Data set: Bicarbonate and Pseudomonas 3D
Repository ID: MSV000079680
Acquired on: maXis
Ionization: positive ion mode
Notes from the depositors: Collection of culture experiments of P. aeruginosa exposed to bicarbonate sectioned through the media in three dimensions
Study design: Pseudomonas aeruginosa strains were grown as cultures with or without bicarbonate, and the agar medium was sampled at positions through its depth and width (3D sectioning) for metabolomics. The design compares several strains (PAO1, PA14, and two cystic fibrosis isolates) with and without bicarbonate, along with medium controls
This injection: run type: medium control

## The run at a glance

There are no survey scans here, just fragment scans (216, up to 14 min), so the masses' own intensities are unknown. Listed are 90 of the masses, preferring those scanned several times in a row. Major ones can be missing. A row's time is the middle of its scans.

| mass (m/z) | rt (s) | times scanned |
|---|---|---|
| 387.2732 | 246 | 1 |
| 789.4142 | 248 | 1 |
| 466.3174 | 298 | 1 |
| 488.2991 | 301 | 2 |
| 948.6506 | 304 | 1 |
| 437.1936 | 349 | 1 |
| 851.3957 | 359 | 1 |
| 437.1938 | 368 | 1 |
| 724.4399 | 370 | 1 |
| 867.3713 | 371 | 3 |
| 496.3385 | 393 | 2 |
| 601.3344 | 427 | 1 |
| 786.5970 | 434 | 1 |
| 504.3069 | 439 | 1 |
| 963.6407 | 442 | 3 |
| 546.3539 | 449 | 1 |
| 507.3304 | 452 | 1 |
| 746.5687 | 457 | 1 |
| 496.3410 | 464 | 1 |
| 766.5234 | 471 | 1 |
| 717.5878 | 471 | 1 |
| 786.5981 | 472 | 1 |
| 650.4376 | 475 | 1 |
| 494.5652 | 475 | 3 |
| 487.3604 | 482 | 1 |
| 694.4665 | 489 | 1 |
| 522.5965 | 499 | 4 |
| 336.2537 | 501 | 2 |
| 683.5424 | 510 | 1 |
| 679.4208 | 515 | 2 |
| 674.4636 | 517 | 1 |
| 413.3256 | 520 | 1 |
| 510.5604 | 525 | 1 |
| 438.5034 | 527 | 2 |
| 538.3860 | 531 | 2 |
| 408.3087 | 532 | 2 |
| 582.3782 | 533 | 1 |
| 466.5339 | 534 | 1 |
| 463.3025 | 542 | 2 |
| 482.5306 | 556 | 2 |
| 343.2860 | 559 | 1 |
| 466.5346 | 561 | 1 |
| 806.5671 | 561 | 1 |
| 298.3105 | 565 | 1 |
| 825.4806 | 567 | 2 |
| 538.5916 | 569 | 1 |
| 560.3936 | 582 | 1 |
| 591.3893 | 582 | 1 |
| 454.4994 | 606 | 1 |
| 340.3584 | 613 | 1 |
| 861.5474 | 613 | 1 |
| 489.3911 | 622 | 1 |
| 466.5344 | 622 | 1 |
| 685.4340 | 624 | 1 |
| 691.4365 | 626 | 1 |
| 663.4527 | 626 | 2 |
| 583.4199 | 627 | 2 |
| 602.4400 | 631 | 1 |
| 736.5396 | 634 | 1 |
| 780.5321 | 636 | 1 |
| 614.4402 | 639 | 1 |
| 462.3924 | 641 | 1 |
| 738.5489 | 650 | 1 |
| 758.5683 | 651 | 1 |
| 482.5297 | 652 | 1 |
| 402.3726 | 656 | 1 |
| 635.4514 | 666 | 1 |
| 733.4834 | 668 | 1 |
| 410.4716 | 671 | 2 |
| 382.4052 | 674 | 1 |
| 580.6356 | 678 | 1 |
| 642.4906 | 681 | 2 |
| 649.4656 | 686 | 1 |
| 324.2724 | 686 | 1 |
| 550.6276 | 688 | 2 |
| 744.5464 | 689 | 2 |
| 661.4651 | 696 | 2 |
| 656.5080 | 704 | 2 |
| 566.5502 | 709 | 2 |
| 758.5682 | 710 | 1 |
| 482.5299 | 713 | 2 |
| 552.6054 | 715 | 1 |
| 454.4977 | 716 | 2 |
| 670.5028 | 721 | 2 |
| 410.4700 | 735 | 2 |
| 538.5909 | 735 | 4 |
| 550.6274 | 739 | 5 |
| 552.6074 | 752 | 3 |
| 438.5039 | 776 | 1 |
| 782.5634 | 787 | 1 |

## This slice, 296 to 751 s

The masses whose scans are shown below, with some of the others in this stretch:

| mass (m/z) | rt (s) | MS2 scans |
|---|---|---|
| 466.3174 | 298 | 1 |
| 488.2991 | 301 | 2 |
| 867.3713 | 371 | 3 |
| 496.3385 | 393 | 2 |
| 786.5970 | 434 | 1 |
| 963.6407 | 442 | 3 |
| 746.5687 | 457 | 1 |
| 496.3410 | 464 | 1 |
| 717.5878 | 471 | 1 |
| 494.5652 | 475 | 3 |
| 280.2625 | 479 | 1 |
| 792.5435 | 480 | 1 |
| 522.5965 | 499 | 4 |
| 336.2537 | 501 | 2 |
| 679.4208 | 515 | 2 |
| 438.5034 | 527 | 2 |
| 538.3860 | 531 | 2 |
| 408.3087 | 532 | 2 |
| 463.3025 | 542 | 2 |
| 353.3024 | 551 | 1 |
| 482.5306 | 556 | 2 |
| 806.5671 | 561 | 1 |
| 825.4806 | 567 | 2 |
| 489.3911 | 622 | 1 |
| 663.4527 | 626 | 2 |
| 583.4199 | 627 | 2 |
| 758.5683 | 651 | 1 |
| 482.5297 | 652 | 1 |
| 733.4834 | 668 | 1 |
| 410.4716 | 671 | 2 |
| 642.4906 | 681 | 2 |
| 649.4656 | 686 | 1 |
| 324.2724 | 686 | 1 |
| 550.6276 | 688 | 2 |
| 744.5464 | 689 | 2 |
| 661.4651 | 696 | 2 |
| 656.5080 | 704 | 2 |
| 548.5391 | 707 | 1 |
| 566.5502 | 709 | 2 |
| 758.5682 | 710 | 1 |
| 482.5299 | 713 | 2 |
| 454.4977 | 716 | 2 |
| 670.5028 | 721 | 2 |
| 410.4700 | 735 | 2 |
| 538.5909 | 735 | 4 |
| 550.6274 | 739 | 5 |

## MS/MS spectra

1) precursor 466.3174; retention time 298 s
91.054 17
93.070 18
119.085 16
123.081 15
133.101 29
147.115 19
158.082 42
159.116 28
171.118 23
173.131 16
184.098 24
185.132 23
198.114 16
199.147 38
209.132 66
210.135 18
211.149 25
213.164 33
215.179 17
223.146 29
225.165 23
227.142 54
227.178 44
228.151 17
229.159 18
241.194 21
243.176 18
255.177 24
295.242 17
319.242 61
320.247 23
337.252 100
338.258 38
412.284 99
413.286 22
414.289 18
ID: Formula C26H43NO6, ion [M+H]+. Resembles glycocholic acid (C1(O)CC2CC(O)CCC2(C)C2CC(O)C3(C)C(C(C)CCC(=O)NCC(=O)O)CCC3C12) but not peak for peak; possibly an isomer. (Lipids and lipid-like molecules / Steroids and steroid derivatives).
Assigned peaks: 412.284: C26H38NO3+; 337.252: C24H33O+; 319.242: C24H31+; 241.194: C18H25+; 229.159: C16H21O+; 228.151: C16H20O+•; 227.178: C17H23+; 227.142: C16H19O+; 225.165: C17H21+; 223.146: C17H19+; 213.164: C16H21+; 211.149: C16H19+; 209.132: C16H17+; 199.147: C15H19+; 185.132: C14H17+; 173.131: C13H17+; 159.116: C12H15+; 158.082: C7H12NO3+; 147.115: C11H15+; 133.101: C10H13+; 119.085: C9H11+

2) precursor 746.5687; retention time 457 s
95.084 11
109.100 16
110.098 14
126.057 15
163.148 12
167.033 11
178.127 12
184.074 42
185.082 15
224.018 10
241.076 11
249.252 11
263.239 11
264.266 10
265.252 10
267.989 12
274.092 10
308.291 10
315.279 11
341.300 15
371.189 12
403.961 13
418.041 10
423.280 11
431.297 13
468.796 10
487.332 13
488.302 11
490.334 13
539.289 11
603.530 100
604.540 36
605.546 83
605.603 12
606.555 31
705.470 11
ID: The ion is C41H81NO8P+. (p = 0.96). Class: Glycerophospholipids.
Assigned peaks: 606.555: C35H77NO4P+; 605.546: C39H73O4+; 604.540: C35H75NO4P+; 265.252: C18H33O+; 264.266: C18H34N+; 263.239: C18H31O+; 167.033: C8H7O4+; 163.148: C12H19+; 109.100: C8H13+; 95.084: C7H11+

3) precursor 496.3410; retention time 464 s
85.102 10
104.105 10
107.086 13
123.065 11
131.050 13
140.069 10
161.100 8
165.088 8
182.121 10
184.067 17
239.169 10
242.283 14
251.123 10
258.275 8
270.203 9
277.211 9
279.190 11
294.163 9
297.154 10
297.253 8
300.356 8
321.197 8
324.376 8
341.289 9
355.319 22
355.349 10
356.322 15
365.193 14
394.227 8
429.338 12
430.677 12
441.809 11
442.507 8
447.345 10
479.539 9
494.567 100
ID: Losses from the precursor: C2H8NO4P to 355.319. Small ions: 107.086 C8H11+, 85.102 C6H13+.

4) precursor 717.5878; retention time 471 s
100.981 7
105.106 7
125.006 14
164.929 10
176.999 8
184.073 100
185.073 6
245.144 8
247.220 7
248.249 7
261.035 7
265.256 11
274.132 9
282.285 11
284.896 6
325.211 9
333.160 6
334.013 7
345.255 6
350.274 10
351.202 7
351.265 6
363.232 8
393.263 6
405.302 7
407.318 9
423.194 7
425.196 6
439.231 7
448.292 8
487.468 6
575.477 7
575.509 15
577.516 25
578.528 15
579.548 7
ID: [M+H]+ of SM 35:1;O2, C40H81N2O6P (rule-based lipid annotation).
Assigned peaks: 579.548: C36H71N2O3+; 578.528: C33H73NO4P+; 575.477: C33H68O5P+; 351.202: C15H32N2O5P+

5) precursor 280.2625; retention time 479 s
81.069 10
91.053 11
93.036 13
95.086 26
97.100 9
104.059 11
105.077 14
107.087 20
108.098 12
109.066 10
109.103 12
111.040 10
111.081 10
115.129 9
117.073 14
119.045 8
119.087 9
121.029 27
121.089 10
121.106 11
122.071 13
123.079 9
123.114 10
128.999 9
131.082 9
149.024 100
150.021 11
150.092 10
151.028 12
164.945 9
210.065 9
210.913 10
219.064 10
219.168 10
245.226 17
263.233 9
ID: Best ion formula, uncertain: C18H34NO+. Much of the strong signal is not assigned to this ion.

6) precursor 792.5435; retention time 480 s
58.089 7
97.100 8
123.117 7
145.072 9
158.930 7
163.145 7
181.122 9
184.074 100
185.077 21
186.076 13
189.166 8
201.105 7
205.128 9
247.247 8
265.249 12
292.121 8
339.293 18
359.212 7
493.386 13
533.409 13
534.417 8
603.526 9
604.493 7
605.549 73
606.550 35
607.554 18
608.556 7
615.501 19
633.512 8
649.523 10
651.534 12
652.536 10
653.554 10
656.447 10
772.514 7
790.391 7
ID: Small ions: 123.117 C9H15+, 97.100 C7H13+.

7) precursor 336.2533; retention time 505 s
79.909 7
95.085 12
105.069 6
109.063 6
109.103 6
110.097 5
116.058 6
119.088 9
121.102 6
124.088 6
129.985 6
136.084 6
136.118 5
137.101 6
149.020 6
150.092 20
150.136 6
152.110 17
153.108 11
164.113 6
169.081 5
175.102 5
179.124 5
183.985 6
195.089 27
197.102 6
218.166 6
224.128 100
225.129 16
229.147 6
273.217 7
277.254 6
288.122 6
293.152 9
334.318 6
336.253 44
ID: The ion is C20H34NO3+. (p = 0.98).
Assigned peaks: 336.253: C20H34NO3+ (precursor); 277.254: C19H33O+; 224.128: C12H18NO3+; 195.089: C10H13NO3+•; 150.092: C9H12NO+; 121.102: C9H13+; 110.097: C7H12N+; 109.063: C7H9O+; 105.069: C8H9+; 95.085: C7H11+

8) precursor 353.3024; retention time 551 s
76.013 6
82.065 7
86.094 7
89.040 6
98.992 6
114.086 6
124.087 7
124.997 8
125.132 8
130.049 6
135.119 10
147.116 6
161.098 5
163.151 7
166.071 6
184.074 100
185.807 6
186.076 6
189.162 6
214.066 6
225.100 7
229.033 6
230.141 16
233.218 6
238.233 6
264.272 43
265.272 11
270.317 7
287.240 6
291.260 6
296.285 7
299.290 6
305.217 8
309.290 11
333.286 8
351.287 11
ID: Small ions: 125.132 C9H17+, 82.065 C5H8N+.

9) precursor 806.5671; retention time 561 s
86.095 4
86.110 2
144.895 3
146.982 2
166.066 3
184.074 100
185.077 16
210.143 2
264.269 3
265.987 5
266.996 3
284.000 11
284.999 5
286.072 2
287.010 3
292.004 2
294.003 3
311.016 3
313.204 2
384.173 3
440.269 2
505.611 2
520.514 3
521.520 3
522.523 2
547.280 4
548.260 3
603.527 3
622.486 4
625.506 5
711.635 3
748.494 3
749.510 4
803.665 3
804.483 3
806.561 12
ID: Probably PC 38:6, C46H80NO8P, as [M+H]+. (p = 0.81)

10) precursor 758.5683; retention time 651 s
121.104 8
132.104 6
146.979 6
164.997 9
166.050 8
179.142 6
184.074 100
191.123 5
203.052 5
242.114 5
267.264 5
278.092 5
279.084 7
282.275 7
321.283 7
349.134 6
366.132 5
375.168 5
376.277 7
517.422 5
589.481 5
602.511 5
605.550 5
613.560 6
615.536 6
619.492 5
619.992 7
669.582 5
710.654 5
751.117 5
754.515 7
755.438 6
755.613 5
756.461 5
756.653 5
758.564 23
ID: [M+H]+ of PC 34:2, C42H80NO8P. (p = 1.00).
Assigned peaks: 758.564: C42H81NO8P+ (precursor); 615.536: C40H71O4+; 605.550: C39H73O4+; 602.511: C38H68NO4+; 589.481: C37H65O5+; 517.422: C33H57O4+; 278.092: C14H17NO3P+; 242.114: C8H21NO5P+; 179.142: C12H19O+; 166.050: C8H8NO3+

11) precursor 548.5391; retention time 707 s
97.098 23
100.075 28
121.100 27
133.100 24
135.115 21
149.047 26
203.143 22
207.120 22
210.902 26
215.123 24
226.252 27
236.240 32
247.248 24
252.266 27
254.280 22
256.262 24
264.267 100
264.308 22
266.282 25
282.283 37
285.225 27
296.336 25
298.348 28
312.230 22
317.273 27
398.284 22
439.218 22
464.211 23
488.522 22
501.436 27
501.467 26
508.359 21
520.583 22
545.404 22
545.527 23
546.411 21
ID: [M+H-H2O]+ of Cer 18:1;O2/18:0, C36H71NO3 (rule-based lipid annotation). Double-bond positions are not determined.
Assigned peaks: 298.348: C20H44N+; 266.282: C18H36N+; 264.267: C18H34N+; 256.262: C16H34NO+; 252.266: C17H34N+; 226.252: C15H32N+; 203.143: C14H19O+; 133.100: C10H13+; 121.100: C9H13+; 100.075: C5H10NO+

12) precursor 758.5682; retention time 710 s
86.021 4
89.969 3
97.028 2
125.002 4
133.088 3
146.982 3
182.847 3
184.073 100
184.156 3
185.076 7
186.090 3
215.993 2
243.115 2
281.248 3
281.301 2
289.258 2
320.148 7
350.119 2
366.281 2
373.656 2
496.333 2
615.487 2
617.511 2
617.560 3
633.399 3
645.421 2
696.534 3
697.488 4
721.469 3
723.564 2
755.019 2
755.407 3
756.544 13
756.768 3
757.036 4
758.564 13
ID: Likely formula C42H80NO8P ([M+H]+, ion C42H81NO8P+). A better scan would help confirm this. (p = 0.85)

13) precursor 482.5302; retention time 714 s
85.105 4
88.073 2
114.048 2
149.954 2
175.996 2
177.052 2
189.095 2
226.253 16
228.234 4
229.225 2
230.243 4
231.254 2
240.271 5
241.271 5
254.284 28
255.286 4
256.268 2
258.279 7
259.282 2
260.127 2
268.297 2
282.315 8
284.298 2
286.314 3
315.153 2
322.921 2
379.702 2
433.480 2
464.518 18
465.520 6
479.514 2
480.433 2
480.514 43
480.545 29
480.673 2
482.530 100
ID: The ion is C32H68NO+. A better scan would help confirm this.

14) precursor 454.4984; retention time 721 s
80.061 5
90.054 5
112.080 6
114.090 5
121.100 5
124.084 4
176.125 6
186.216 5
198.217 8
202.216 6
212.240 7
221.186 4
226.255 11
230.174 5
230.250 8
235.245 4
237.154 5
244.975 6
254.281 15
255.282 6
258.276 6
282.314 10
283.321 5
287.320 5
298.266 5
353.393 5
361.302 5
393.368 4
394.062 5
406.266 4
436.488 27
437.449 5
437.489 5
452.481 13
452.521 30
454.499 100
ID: Best ion formula, uncertain: C30H64NO+.

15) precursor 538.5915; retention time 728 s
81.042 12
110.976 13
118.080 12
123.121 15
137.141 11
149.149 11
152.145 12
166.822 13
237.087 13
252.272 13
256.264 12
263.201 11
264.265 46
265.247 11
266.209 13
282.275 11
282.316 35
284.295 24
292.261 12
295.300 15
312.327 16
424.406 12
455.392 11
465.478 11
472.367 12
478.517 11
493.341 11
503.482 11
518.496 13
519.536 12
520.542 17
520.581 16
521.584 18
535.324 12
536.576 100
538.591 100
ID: Best ion formula, uncertain: C36H76NO+.

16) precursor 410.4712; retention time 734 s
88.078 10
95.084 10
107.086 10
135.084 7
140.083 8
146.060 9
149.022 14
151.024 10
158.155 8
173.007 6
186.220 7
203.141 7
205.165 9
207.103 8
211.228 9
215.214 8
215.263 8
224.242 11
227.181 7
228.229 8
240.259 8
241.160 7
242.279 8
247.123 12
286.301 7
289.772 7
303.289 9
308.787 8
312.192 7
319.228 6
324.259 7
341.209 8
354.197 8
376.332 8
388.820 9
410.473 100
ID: Best ion formula, uncertain: C28H60N+.

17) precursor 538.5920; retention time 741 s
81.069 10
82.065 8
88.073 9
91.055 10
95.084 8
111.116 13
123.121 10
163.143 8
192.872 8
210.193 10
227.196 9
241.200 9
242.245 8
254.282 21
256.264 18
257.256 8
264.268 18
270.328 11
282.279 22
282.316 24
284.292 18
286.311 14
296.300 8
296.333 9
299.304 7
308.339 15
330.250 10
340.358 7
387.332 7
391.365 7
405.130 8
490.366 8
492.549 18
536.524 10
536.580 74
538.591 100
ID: Best ion formula, uncertain: C36H76NO+.

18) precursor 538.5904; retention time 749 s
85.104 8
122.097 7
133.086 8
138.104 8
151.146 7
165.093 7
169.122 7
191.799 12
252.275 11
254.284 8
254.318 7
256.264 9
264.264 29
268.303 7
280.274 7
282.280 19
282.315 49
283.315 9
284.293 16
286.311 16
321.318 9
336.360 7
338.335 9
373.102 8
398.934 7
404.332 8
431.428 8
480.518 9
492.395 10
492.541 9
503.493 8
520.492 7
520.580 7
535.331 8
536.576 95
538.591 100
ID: Best ion formula, uncertain: C36H76NO+.

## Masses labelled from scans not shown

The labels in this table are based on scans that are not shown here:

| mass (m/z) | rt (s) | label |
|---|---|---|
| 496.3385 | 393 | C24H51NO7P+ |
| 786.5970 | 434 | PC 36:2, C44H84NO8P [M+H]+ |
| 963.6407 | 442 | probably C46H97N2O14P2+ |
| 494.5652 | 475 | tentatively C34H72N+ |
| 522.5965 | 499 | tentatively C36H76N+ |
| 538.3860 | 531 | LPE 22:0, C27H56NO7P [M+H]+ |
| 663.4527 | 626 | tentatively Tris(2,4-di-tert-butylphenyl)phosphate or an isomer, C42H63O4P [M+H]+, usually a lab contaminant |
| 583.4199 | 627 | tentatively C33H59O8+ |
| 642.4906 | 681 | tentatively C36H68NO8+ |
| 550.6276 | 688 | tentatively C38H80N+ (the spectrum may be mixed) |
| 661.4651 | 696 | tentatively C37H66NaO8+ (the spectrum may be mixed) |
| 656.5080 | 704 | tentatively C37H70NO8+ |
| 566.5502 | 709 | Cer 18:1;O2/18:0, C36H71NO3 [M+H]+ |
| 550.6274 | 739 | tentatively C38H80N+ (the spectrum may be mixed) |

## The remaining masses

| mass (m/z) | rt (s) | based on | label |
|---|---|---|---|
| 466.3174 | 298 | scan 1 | tentatively glycocholic acid or an isomer, C26H43NO6 [M+H]+ |
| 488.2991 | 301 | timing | probably [M+Na]+ of the molecule that gives 466.3174 (tentatively glycocholic acid or an isomer) |
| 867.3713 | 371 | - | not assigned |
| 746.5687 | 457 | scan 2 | C41H81NO8P+ |
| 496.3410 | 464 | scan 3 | not assigned |
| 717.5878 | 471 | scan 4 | SM 35:1;O2, C40H81N2O6P [M+H]+ |
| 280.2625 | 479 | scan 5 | tentatively C18H34NO+ (the spectrum may be mixed) |
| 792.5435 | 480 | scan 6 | not assigned |
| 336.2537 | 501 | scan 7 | C20H34NO3+ |
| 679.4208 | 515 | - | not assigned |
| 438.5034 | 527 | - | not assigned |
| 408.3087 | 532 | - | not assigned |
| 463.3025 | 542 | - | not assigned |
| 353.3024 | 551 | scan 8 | not assigned |
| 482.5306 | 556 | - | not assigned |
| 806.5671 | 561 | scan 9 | likely PC 38:6, C46H80NO8P [M+H]+ |
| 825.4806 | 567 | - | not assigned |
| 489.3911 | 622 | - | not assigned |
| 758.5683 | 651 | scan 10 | PC 34:2, C42H80NO8P [M+H]+ |
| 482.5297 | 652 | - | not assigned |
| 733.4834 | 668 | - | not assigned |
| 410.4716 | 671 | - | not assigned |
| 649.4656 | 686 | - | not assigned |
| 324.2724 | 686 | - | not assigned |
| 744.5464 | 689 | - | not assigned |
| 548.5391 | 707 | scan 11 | Cer 18:1;O2/18:0, C36H71NO3 [M+H-H2O]+ |
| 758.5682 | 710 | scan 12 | probably C42H80NO8P [M+H]+ |
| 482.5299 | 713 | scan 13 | probably C32H68NO+ |
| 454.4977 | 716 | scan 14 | tentatively C30H64NO+ |
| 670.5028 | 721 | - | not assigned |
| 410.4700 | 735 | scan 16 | tentatively C28H60N+ |
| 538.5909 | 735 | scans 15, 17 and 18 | tentatively C36H76NO+ |

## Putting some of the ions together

- At 298 s, 2 masses probably come from one molecule, tentatively glycocholic acid or an isomer (C26H43NO6): 466.3174 [M+H]+ and 488.2991 [M+Na]+.